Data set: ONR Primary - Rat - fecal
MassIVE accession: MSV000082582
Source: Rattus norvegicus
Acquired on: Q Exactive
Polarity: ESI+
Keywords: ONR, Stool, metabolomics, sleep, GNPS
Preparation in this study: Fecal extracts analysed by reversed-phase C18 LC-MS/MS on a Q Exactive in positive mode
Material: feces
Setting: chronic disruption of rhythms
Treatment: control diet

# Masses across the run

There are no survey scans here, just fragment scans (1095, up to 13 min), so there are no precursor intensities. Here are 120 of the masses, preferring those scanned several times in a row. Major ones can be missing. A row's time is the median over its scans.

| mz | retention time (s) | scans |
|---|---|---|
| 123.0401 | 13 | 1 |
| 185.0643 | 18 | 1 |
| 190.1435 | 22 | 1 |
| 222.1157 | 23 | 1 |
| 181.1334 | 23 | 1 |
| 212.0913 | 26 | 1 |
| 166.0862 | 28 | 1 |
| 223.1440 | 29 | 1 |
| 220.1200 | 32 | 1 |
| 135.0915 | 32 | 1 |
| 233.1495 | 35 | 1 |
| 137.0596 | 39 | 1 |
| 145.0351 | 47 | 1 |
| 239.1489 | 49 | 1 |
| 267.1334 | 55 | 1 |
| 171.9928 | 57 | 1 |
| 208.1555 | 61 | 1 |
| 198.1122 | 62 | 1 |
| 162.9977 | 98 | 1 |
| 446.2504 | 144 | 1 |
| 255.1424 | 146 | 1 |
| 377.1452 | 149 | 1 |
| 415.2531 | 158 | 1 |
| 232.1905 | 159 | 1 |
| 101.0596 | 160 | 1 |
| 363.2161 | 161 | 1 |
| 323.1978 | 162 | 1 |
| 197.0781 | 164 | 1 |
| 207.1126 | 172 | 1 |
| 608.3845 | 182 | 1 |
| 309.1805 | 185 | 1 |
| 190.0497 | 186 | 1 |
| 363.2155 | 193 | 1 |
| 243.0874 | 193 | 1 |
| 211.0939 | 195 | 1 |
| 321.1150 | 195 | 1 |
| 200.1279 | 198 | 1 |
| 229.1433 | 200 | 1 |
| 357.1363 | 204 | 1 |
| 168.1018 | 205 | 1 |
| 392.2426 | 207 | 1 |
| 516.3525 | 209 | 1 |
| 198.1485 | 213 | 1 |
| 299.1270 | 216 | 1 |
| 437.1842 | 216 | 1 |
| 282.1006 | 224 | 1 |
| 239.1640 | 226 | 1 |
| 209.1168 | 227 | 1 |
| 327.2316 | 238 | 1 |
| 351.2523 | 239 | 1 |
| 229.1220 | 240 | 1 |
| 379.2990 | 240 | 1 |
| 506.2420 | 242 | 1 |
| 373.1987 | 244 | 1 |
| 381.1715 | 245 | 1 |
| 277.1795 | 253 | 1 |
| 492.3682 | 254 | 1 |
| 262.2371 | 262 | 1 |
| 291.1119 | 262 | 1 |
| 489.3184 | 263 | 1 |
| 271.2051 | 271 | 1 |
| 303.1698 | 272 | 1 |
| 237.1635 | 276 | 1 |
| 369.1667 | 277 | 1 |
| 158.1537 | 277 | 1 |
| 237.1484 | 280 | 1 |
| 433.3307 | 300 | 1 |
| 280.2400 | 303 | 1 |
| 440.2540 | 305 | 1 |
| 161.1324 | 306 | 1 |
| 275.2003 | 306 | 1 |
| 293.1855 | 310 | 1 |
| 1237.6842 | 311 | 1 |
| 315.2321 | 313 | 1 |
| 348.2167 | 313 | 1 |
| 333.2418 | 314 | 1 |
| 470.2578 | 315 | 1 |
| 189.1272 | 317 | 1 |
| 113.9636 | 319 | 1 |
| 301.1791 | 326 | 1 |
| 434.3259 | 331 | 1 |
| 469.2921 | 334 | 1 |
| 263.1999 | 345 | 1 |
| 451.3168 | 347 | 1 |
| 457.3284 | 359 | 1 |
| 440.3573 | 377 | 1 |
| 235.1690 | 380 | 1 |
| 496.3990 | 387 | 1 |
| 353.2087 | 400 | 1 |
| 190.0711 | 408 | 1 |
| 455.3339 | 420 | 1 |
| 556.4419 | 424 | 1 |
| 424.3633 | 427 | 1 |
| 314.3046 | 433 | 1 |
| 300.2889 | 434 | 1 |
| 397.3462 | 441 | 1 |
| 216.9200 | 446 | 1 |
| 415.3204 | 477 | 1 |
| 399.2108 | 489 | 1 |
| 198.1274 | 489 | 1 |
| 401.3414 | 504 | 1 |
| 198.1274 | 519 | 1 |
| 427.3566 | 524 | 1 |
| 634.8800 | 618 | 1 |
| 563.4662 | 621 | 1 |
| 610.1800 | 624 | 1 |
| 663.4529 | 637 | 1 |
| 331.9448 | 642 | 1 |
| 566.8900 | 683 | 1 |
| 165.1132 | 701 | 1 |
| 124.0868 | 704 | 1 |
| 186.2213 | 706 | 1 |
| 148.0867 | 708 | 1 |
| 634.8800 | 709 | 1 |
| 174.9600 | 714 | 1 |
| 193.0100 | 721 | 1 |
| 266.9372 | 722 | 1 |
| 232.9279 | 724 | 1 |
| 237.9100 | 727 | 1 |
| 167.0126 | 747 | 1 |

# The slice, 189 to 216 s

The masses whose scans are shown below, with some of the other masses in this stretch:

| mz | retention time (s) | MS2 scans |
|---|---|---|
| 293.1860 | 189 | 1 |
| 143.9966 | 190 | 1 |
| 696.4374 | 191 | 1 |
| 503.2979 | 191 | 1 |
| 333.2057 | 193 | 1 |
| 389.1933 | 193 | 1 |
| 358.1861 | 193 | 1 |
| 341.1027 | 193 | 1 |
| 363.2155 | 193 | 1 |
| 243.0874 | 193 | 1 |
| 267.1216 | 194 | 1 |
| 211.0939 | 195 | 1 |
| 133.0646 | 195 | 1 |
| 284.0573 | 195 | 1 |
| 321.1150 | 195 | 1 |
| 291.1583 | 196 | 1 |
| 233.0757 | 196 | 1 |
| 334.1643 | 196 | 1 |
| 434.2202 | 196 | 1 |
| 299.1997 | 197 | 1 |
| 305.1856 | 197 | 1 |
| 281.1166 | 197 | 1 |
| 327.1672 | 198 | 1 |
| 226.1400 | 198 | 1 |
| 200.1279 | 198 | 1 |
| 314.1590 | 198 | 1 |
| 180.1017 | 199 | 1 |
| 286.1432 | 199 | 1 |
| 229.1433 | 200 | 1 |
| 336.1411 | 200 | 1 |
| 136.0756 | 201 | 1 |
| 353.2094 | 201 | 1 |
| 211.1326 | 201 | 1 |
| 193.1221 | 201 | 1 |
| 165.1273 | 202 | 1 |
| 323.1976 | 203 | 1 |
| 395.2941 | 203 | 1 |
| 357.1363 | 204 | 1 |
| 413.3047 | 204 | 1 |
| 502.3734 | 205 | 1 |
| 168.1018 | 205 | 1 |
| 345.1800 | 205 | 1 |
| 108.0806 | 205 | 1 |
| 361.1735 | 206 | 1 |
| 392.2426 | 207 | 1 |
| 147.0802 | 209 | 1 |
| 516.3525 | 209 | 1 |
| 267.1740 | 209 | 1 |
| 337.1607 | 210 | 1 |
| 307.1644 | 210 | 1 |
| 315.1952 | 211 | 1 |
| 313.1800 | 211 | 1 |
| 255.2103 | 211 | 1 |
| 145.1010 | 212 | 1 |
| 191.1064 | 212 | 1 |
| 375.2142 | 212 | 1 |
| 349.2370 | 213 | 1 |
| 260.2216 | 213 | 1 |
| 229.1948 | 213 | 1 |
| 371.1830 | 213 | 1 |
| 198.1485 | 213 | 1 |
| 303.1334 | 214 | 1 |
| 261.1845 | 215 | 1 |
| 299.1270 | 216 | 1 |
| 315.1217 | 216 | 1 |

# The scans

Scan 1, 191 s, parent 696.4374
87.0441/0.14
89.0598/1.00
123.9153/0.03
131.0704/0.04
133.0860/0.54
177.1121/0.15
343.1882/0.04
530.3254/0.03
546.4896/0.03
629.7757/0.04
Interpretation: Likely HO-PEG15-OH, OCCOCCOCCOCCOCCOCCOCCOCCOCCOCCOCCOCCOCCOCCOCCO (C30H62O16, [M+NH4]+). Confidence 0.88.
Peak formulas, by exact mass: 87.0441 C4H7O2+ | 89.0598 C4H9O2+ (*CCOCCO) | 133.0860 C6H13O3+ (*CCOCCOCCO) | 177.1121 C8H17O4+ (*CCOCCOCCOCCO)
Structure candidates for C30H62O16 [M+NH4]+, most likely first: HO-PEG15-OH, OCCOCCOCCOCCOCCOCCOCCOCCOCCOCCOCCOCCOCCOCCOCCO 0.88 | other 0.12

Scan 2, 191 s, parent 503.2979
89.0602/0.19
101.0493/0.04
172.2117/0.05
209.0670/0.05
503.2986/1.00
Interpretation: Ion C27H44NaO7+, likely [M+Na]+ of C27H44O7; structure open. This scan alone may not settle the call. Confidence 0.83.
Structure candidates for C27H44O7 [M+Na]+, most likely first: Ecdysterone, CC(C)(O)CCC(O)C(C)(O)C1CCC2(O)C3=CC(=O)C4CC(O)C(O)CC4(C)C3CCC12C 0.09 | 25S-Inokosterone, CC(CO)CCC(O)C(C)(O)C1CCC2(O)C3=CC(=O)C4CC(O)C(O)CC4(C)C3CCC12C 0.08 | CC(C(O)CCC(C)(C)O)C1CCC2(O)C3=CC(=O)C4(O)CC(O)C(O)CC4(C)C3CCC12C 0.07 | Ajugasterone C, CC(C)CCC(O)C(C)(O)C1CCC2(O)C3=CC(=O)C4CC(O)C(O)CC4(C)C3C(O)CC12C 0.06 | CC(CCCC(C)(O)C(O)O)C1CCC2(O)C3=CC(=O)C4CC(O)C(O)CC4(C)C3CCC12C 0.03 | other 0.67

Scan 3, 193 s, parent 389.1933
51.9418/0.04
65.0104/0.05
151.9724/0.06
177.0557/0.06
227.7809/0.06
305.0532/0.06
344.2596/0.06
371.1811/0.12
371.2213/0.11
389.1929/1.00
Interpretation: Ion formula probably C20H30NaO6+.

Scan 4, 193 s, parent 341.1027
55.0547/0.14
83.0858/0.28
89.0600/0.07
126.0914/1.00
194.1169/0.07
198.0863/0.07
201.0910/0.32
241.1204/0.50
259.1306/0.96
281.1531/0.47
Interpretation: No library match. No confident formula. By mass alone: 126.0914 C7H12NO+, 89.0600 C4H9O2+, 83.0858 C6H11+, 55.0547 C4H7+.

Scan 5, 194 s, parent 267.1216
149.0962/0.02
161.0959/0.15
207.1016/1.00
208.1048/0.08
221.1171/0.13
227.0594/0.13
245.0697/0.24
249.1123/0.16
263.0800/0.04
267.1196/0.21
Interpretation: Ion C14H19O5+, likely [M+H]+ of C14H18O5; structure open. This scan alone may not settle the call. Confidence 0.83.
Peak formulas, by exact mass: 161.0959 C11H13O+ | 207.1016 C12H15O3+ loss of C2H4O2 | 221.1171 C13H17O3+ loss of CH2O2 | 249.1123 C14H17O4+ loss of H2O | 267.1196 C14H19O5+ (precursor)
Structure candidates for C14H18O5 [M+H]+, most likely first: Cc1c(C=CCCC(=O)O)oc(CCC(=O)O)c1C (in silico) 0.14 | other 0.86

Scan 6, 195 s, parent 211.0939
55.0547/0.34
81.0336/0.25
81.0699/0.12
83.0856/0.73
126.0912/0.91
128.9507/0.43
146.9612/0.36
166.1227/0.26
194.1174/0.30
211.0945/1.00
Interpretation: Ion formula probably C9H16NaO4+.

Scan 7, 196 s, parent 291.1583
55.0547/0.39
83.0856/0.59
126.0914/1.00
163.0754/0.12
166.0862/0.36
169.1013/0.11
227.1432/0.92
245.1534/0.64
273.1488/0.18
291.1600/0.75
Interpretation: Ion formula probably C17H23O4+. Confidence 0.80.
Peak formulas, by exact mass: 55.0547 C4H7+ | 83.0856 C6H11+ | 163.0754 C10H11O2+ | 169.1013 C13H13+ | 227.1432 C16H19O+ loss of CH2O2 + H2O | 245.1534 C16H21O2+ loss of CH2O2 | 273.1488 C17H21O3+ loss of H2O | 291.1600 C17H23O4+ (precursor)

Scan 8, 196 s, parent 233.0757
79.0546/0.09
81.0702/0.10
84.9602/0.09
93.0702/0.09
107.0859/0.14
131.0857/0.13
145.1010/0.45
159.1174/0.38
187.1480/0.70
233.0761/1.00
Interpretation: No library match. No confident formula. By mass alone: 145.1010 C11H13+, 131.0857 C10H11+, 107.0859 C8H11+, 93.0702 C7H9+, 81.0702 C6H9+, 79.0546 C6H7+.

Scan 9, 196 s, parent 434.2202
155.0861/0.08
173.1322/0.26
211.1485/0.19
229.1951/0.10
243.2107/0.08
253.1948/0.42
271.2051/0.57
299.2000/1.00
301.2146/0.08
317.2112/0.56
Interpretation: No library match. Formula candidates: C23H33ClN3O3+, score 0.25. By mass alone: 173.1322 C13H17+, 155.0861 C12H11+.

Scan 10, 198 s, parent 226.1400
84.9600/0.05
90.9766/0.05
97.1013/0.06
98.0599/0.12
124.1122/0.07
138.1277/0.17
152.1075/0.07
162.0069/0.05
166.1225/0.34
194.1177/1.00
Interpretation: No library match. No confident formula. By mass alone: 97.1013 C7H13+.

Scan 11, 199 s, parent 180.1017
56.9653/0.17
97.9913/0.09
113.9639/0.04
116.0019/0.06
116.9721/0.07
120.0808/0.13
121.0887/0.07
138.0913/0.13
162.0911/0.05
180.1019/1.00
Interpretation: Composition C10H14NO2+; not identified further. This scan alone may not settle the call.

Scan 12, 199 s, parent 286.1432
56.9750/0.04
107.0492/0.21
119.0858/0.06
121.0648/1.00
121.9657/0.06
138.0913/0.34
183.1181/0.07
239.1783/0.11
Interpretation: Likely 3-(4-hydroxyphenyl)-N-[2-(4-hydroxyphenyl)ethyl]propanamide, O=C(CCc1ccc(O)cc1)NCCc1ccc(O)cc1 (C17H19NO3, [M+H]+). Confidence 0.71.
Peak formulas, by exact mass: 107.0492 C7H7O+ hydroxybenzyl | 119.0858 C9H11+ | 121.0648 C8H9O+ (*CCc1ccc(O)cc1) | 138.0913 C8H12NO+ (*NCCc1ccc(O)cc1)
Structure candidates for C17H19NO3 [M+H]+, most likely first: 3-(4-hydroxyphenyl)-N-[2-(4-hydroxyphenyl)ethyl]propanamide, O=C(CCc1ccc(O)cc1)NCCc1ccc(O)cc1 0.71 | other 0.29

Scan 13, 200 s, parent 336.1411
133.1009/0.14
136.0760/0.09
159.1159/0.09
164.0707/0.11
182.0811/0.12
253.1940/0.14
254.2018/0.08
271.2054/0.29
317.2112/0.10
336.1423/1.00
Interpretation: Composition C15H23NNaO6+; not identified further. This scan alone may not settle the call.

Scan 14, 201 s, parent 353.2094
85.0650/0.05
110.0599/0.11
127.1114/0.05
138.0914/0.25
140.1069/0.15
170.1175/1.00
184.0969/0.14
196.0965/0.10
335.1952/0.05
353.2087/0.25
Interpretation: Ion formula probably C21H30NaO3+. This ion alone may not settle the call. Much of the strong signal is not assigned to this ion.

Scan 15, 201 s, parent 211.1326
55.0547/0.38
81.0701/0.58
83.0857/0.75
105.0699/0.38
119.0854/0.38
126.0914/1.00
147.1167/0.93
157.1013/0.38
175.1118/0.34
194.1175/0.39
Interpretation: Composition C12H19O3+; not identified further. Confidence 1.00.
Peak formulas, by exact mass: 55.0547 C4H7+ | 81.0701 C6H9+ | 83.0857 C6H11+ | 105.0699 C8H9+ | 119.0854 C9H11+ loss of C3H8O3 | 147.1167 C11H15+ loss of CH2O2 + H2O | 157.1013 C12H13+ loss of 3 H2O | 175.1118 C12H15O+ loss of 2 H2O

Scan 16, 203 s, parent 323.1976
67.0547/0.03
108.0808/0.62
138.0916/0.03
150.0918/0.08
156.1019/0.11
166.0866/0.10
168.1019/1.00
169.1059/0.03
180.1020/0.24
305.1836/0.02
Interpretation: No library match. No confident formula. By mass alone: 166.0866 C9H12NO2+, 156.1019 C8H14NO2+, 150.0918 C9H12NO+, 108.0808 C7H10N+.

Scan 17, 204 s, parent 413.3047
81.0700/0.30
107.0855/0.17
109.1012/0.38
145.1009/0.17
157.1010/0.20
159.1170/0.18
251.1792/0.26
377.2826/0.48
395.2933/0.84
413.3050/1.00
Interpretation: Composition C27H41O3+; not identified further. Confidence 1.00. Likely class: Steroids and steroid derivatives.
Peak formulas, by exact mass: 81.0700 C6H9+ | 107.0855 C8H11+ | 109.1012 C8H13+ | 145.1009 C11H13+ | 157.1010 C12H13+ | 159.1170 C12H15+ | 251.1792 C19H23+ | 377.2826 C27H37O+ loss of 2 H2O | 395.2933 C27H39O2+ loss of H2O | 413.3050 C27H41O3+ (precursor)

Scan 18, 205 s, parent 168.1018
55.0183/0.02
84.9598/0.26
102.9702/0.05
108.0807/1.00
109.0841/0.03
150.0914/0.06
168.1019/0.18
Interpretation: Ion C9H14NO2+, likely [M+H]+ of C9H13NO2; structure open. Confidence 0.99.
Peak formulas, by exact mass: 108.0807 C7H10N+ loss of C2H4O2 | 150.0914 C9H12NO+ loss of H2O | 168.1019 C9H14NO2+ (precursor)

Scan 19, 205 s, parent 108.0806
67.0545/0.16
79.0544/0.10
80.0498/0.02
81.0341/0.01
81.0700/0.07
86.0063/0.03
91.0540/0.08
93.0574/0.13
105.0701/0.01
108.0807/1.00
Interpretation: Composition C7H10N+; not identified further. Confidence 1.00.
Peak formulas, by exact mass: 67.0545 C5H7+ loss of C2H3N | 79.0544 C6H7+ loss of CH3N | 80.0498 C5H6N+ loss of C2H4 | 81.0700 C6H9+ loss of HCN | 91.0540 C7H7+ loss of NH3 | 93.0574 C6H7N+• | 108.0807 C7H10N+ (precursor)

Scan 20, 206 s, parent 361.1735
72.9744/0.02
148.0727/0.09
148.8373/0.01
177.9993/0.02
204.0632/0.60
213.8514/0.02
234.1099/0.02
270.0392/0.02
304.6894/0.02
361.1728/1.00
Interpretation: Ion formula probably C17H26N2NaO5+. This scan alone may not settle the call. Confidence 0.85.
Peak formulas, by exact mass: 148.0727 C7H11NNaO+ | 204.0632 C9H11NNaO3+ | 361.1728 C17H26N2NaO5+ (precursor)

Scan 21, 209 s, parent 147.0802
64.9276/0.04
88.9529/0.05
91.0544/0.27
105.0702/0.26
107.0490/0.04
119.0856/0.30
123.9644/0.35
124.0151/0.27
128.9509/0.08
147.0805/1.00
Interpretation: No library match. No confident formula. Precursor loses CO to 119.0856, C2H2O to 105.0702. By mass alone: 119.0856 C9H11+, 107.0490 C7H7O+, 105.0702 C8H9+, 91.0544 C7H7+. Often a marker: 91.0544 (benzyl or tropylium); isomers are possible.

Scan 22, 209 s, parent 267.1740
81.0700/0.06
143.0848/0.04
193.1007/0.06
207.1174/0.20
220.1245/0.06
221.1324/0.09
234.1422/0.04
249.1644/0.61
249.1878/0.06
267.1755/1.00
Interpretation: Composition C19H23O+; not identified further. Confidence 0.99.
Peak formulas, by exact mass: 81.0700 C6H9+ | 143.0848 C11H11+ | 193.1007 C15H13+ loss of C4H10O | 207.1174 C16H15+ loss of C3H8O | 221.1324 C17H17+ loss of C2H6O | 249.1644 C19H21+ loss of H2O | 267.1755 C19H23O+ (precursor)

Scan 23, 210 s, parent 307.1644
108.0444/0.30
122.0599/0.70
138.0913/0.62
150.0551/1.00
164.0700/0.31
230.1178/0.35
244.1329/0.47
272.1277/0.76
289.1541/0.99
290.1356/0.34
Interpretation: Composition C16H23N2O4+; not identified further. Confidence 0.98.
Peak formulas, by exact mass: 108.0444 C6H6NO+ | 122.0599 C7H8NO+ | 138.0913 C8H12NO+ | 150.0551 C8H8NO2+ | 164.0700 C9H10NO2+ | 230.1178 C14H16NO2+ loss of C2H7NO2 | 244.1329 C15H18NO2+ loss of CH5NO2 | 272.1277 C16H18NO3+ loss of H2O + NH3 | 289.1541 C16H21N2O3+ loss of H2O

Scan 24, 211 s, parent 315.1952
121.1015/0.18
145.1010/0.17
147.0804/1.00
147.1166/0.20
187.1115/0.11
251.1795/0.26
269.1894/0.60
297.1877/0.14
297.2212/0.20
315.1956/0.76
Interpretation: Composition C20H27O3+; not identified further. Confidence 1.00.
Peak formulas, by exact mass: 121.1015 C9H13+ | 145.1010 C11H13+ | 147.0804 C10H11O+ | 147.1166 C11H15+ | 187.1115 C13H15O+ | 251.1795 C19H23+ loss of CH2O2 + H2O | 269.1894 C19H25O+ loss of CH2O2 | 315.1956 C20H27O3+ (precursor)

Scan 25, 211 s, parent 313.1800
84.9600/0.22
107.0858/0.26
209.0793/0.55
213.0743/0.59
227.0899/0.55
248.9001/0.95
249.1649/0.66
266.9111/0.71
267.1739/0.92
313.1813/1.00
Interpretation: Ion formula probably C20H25O3+.

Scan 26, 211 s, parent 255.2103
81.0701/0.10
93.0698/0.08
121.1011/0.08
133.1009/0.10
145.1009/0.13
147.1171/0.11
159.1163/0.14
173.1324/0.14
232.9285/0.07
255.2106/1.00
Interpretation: Composition C19H27+; not identified further. Confidence 1.00.
Peak formulas, by exact mass: 81.0701 C6H9+ | 93.0698 C7H9+ | 121.1011 C9H13+ | 133.1009 C10H13+ | 145.1009 C11H13+ | 147.1171 C11H15+ | 159.1163 C12H15+ loss of C7H12 | 173.1324 C13H17+ loss of C6H10 | 255.2106 C19H27+ (precursor)
Structure candidates for C19H30O2 [M+H-2H2O]+, most likely first: CC12C=CCC1C1C(O)CC3CC(O)CCC3(C)C1CC2 0.08 | CC12C=CC3C(CCC4CC(O)CCC43C)C1CCC2O 0.05 | Cetadiol, CC12CCC3C(CC=C4CC(O)CCC43C)C1CC(O)C2 0.03 | other 0.84

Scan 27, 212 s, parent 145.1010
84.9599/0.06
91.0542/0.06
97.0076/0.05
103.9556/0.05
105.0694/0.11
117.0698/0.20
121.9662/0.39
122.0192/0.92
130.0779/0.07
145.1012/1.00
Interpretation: Composition C11H13+; not identified further. This scan alone may not settle the call.

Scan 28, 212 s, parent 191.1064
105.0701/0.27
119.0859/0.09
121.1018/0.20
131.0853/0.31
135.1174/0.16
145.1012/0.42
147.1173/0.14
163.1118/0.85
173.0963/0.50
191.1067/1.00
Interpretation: Composition C12H15O2+; not identified further. Confidence 1.00.
Peak formulas, by exact mass: 105.0701 C8H9+ loss of C4H6O2 | 119.0859 C9H11+ loss of C3H4O2 | 121.1018 C9H13+ loss of C3H2O2 | 131.0853 C10H11+ loss of C2H4O2 | 135.1174 C10H15+ loss of C2O2 | 145.1012 C11H13+ loss of CH2O2 | 147.1173 C11H15+ loss of CO2 | 163.1118 C11H15O+ loss of CO | 173.0963 C12H13O+ loss of H2O | 191.1067 C12H15O2+ (precursor)

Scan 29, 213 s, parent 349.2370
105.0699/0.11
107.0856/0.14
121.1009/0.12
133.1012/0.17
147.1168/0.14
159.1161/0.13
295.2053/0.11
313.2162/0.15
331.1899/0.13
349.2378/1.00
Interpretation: [M+H]+ of C21H32O4; best candidate, uncertain: Alfadolone, CC12CC(=O)C3C(CCC4CC(O)CCC43C)C1CCC2C(=O)CO. Confidence 0.62.
Peak formulas, by exact mass: 105.0699 C8H9+ | 107.0856 C8H11+ | 121.1009 C9H13+ | 133.1012 C10H13+ | 147.1168 C11H15+ | 159.1161 C12H15+ | 295.2053 C21H27O+ loss of 3 H2O | 313.2162 C21H29O2+ loss of 2 H2O | 349.2378 C21H33O4+ (precursor)
Structure candidates for C21H32O4 [M+H]+, most likely first: Alfadolone, CC12CC(=O)C3C(CCC4CC(O)CCC43C)C1CCC2C(=O)CO 0.62 | CC(=O)C1(O)CCC2C3CCC4CC(O)CCC4(C)C3C(=O)CC21C 0.05 | CC12CCC(O)CC1CCC1C2CCC2(C)C1CC1OC12C(=O)CO 0.04 | other 0.29

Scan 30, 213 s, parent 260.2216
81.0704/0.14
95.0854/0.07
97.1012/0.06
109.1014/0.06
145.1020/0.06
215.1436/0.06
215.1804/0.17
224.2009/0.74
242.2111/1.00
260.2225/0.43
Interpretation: Ion C14H30NO3+, likely [M+H]+ of C14H29NO3; structure open. Confidence 0.97.
Peak formulas, by exact mass: 81.0704 C6H9+ | 95.0854 C7H11+ | 97.1012 C7H13+ | 109.1014 C8H13+ | 224.2009 C14H26NO+ loss of 2 H2O | 242.2111 C14H28NO2+ loss of H2O | 260.2225 C14H30NO3+ (precursor)

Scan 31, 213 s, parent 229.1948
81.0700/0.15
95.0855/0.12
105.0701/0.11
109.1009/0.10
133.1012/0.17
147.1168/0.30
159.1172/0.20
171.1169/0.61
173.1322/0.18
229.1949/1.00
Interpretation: Composition C17H25+; not identified further. Confidence 0.97.
Peak formulas, by exact mass: 81.0700 C6H9+ | 95.0855 C7H11+ | 105.0701 C8H9+ | 109.1009 C8H13+ | 133.1012 C10H13+ loss of C7H12 | 147.1168 C11H15+ loss of C6H10 | 159.1172 C12H15+ loss of C5H10 | 171.1169 C13H15+ loss of C4H10 | 173.1322 C13H17+ loss of C4H8 | 229.1949 C17H25+ (precursor)

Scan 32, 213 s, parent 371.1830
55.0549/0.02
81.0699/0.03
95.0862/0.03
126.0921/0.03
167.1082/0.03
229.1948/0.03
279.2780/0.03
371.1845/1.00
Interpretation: Ion formula probably C20H28NaO5+. Confidence 0.51.
Peak formulas, by exact mass: 55.0549 C4H7+ | 81.0699 C6H9+ | 95.0862 C7H11+ | 229.1948 C17H25+ | 371.1845 C20H28NaO5+ (precursor)

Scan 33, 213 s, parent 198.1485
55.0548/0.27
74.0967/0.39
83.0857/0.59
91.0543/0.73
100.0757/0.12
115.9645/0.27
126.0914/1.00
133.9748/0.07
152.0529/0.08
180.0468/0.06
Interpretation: Composition C11H20NO2+; not identified further. Confidence 0.99.
Peak formulas, by exact mass: 55.0548 C4H7+ | 74.0967 C4H12N+ | 83.0857 C6H11+ | 91.0543 C7H7+ | 100.0757 C5H10NO+ loss of C6H10O | 126.0914 C7H12NO+ loss of C4H8O

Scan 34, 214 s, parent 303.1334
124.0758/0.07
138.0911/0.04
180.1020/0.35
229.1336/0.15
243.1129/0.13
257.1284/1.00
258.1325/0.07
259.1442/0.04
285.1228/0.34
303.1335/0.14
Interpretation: Ion C16H19N2O4+, likely [M+H]+ of C16H18N2O4; structure open. Confidence 0.93.
Peak formulas, by exact mass: 124.0758 C7H10NO+ | 180.1020 C10H14NO2+ | 229.1336 C14H17N2O+ loss of C2H2O3 | 243.1129 C14H15N2O2+ loss of C2H4O2 | 257.1284 C15H17N2O2+ loss of CH2O2 | 285.1228 C16H17N2O3+ loss of H2O | 303.1335 C16H19N2O4+ (precursor)
Structure candidates for C16H18N2O4 [M+H]+, most likely first: C=CC1=C(C)C(=CC2=C(C)C(CCC(=O)O)C(=O)N2)NC1=O 0.17 | other 0.83

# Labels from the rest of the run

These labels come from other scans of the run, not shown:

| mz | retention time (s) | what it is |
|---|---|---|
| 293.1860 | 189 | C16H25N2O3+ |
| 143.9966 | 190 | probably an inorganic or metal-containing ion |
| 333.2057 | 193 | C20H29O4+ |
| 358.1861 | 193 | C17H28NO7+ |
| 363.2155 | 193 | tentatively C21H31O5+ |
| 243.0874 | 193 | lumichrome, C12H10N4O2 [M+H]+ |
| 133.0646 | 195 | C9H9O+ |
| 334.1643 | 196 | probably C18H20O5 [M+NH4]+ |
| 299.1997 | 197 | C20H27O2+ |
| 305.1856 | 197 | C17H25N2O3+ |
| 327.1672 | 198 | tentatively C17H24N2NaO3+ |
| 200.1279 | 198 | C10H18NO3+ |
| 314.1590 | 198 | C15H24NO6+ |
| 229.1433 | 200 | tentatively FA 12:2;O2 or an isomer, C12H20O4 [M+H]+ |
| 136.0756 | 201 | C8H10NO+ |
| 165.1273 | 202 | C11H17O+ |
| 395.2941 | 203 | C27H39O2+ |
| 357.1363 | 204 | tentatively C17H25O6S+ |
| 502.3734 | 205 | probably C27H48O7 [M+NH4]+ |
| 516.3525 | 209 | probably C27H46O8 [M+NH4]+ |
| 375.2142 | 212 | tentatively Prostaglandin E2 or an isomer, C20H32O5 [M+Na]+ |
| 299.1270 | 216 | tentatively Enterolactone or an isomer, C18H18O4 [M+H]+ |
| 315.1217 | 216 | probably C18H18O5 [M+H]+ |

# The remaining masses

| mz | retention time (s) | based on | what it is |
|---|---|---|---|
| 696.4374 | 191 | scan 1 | likely HO-PEG15-OH, C30H62O16 [M+NH4]+, usually a lab contaminant |
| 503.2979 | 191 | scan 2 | probably C27H44O7 [M+Na]+ |
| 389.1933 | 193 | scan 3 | tentatively C20H30NaO6+ |
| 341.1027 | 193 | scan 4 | unlabelled |
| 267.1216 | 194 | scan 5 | probably C14H18O5 [M+H]+ |
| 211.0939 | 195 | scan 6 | tentatively C9H16NaO4+ |
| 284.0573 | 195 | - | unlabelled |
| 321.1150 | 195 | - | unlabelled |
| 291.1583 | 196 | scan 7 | tentatively C17H23O4+ |
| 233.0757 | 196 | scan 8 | unlabelled |
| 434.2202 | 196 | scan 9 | unlabelled |
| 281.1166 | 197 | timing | probably [M+H-2H2O]+ of the molecule that gives 334.1643 (C18H20O5) |
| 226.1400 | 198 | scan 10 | unlabelled |
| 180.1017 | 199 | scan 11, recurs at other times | probably C10H14NO2+ (perhaps background, or a peak's tail) |
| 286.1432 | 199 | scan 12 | likely 3-(4-hydroxyphenyl)-N-[2-(4-hydroxyphenyl)ethyl]propanamide, C17H19NO3 [M+H]+ |
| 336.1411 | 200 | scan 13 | probably C15H23NNaO6+ |
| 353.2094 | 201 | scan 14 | tentatively C21H30NaO3+ (the spectrum may be mixed) |
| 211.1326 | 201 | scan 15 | C12H19O3+ |
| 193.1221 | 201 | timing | probably [M+H-2H2O]+ of the molecule that gives 229.1433 (tentatively FA 12:2;O2 or an isomer) |
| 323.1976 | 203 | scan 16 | unlabelled |
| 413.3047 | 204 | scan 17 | C27H41O3+ |
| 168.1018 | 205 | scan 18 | probably C9H13NO2 [M+H]+ |
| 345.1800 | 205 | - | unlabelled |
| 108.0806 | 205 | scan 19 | C7H10N+ |
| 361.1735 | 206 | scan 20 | tentatively C17H26N2NaO5+ |
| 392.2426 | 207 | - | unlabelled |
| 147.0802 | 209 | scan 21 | unlabelled |
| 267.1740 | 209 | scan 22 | C19H23O+ |
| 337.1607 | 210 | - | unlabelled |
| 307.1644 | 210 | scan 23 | C16H23N2O4+ |
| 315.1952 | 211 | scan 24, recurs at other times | C20H27O3+ (perhaps background, or a peak's tail) |
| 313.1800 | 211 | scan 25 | tentatively C20H25O3+ |
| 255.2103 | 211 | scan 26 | C19H27+ |
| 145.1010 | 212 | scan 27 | probably C11H13+ |
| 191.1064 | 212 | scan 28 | C12H15O2+ |
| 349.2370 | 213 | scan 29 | tentatively Alfadolone, C21H32O4 [M+H]+ |
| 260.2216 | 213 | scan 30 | probably C14H29NO3 [M+H]+ |
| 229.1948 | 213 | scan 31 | C17H25+ |
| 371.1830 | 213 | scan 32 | tentatively C20H28NaO5+ |
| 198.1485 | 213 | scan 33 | C11H20NO2+ |
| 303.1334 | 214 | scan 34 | probably C16H18N2O4 [M+H]+ |
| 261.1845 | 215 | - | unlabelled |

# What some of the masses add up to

- At 196 s, 2 masses probably come from one molecule, C18H20O5: 334.1643 [M+NH4]+ and 281.1166 [M+H-2H2O]+.
- At 200 s, 2 masses probably come from one molecule, tentatively FA 12:2;O2 or an isomer (C12H20O4): 229.1433 [M+H]+ and 193.1221 [M+H-2H2O]+.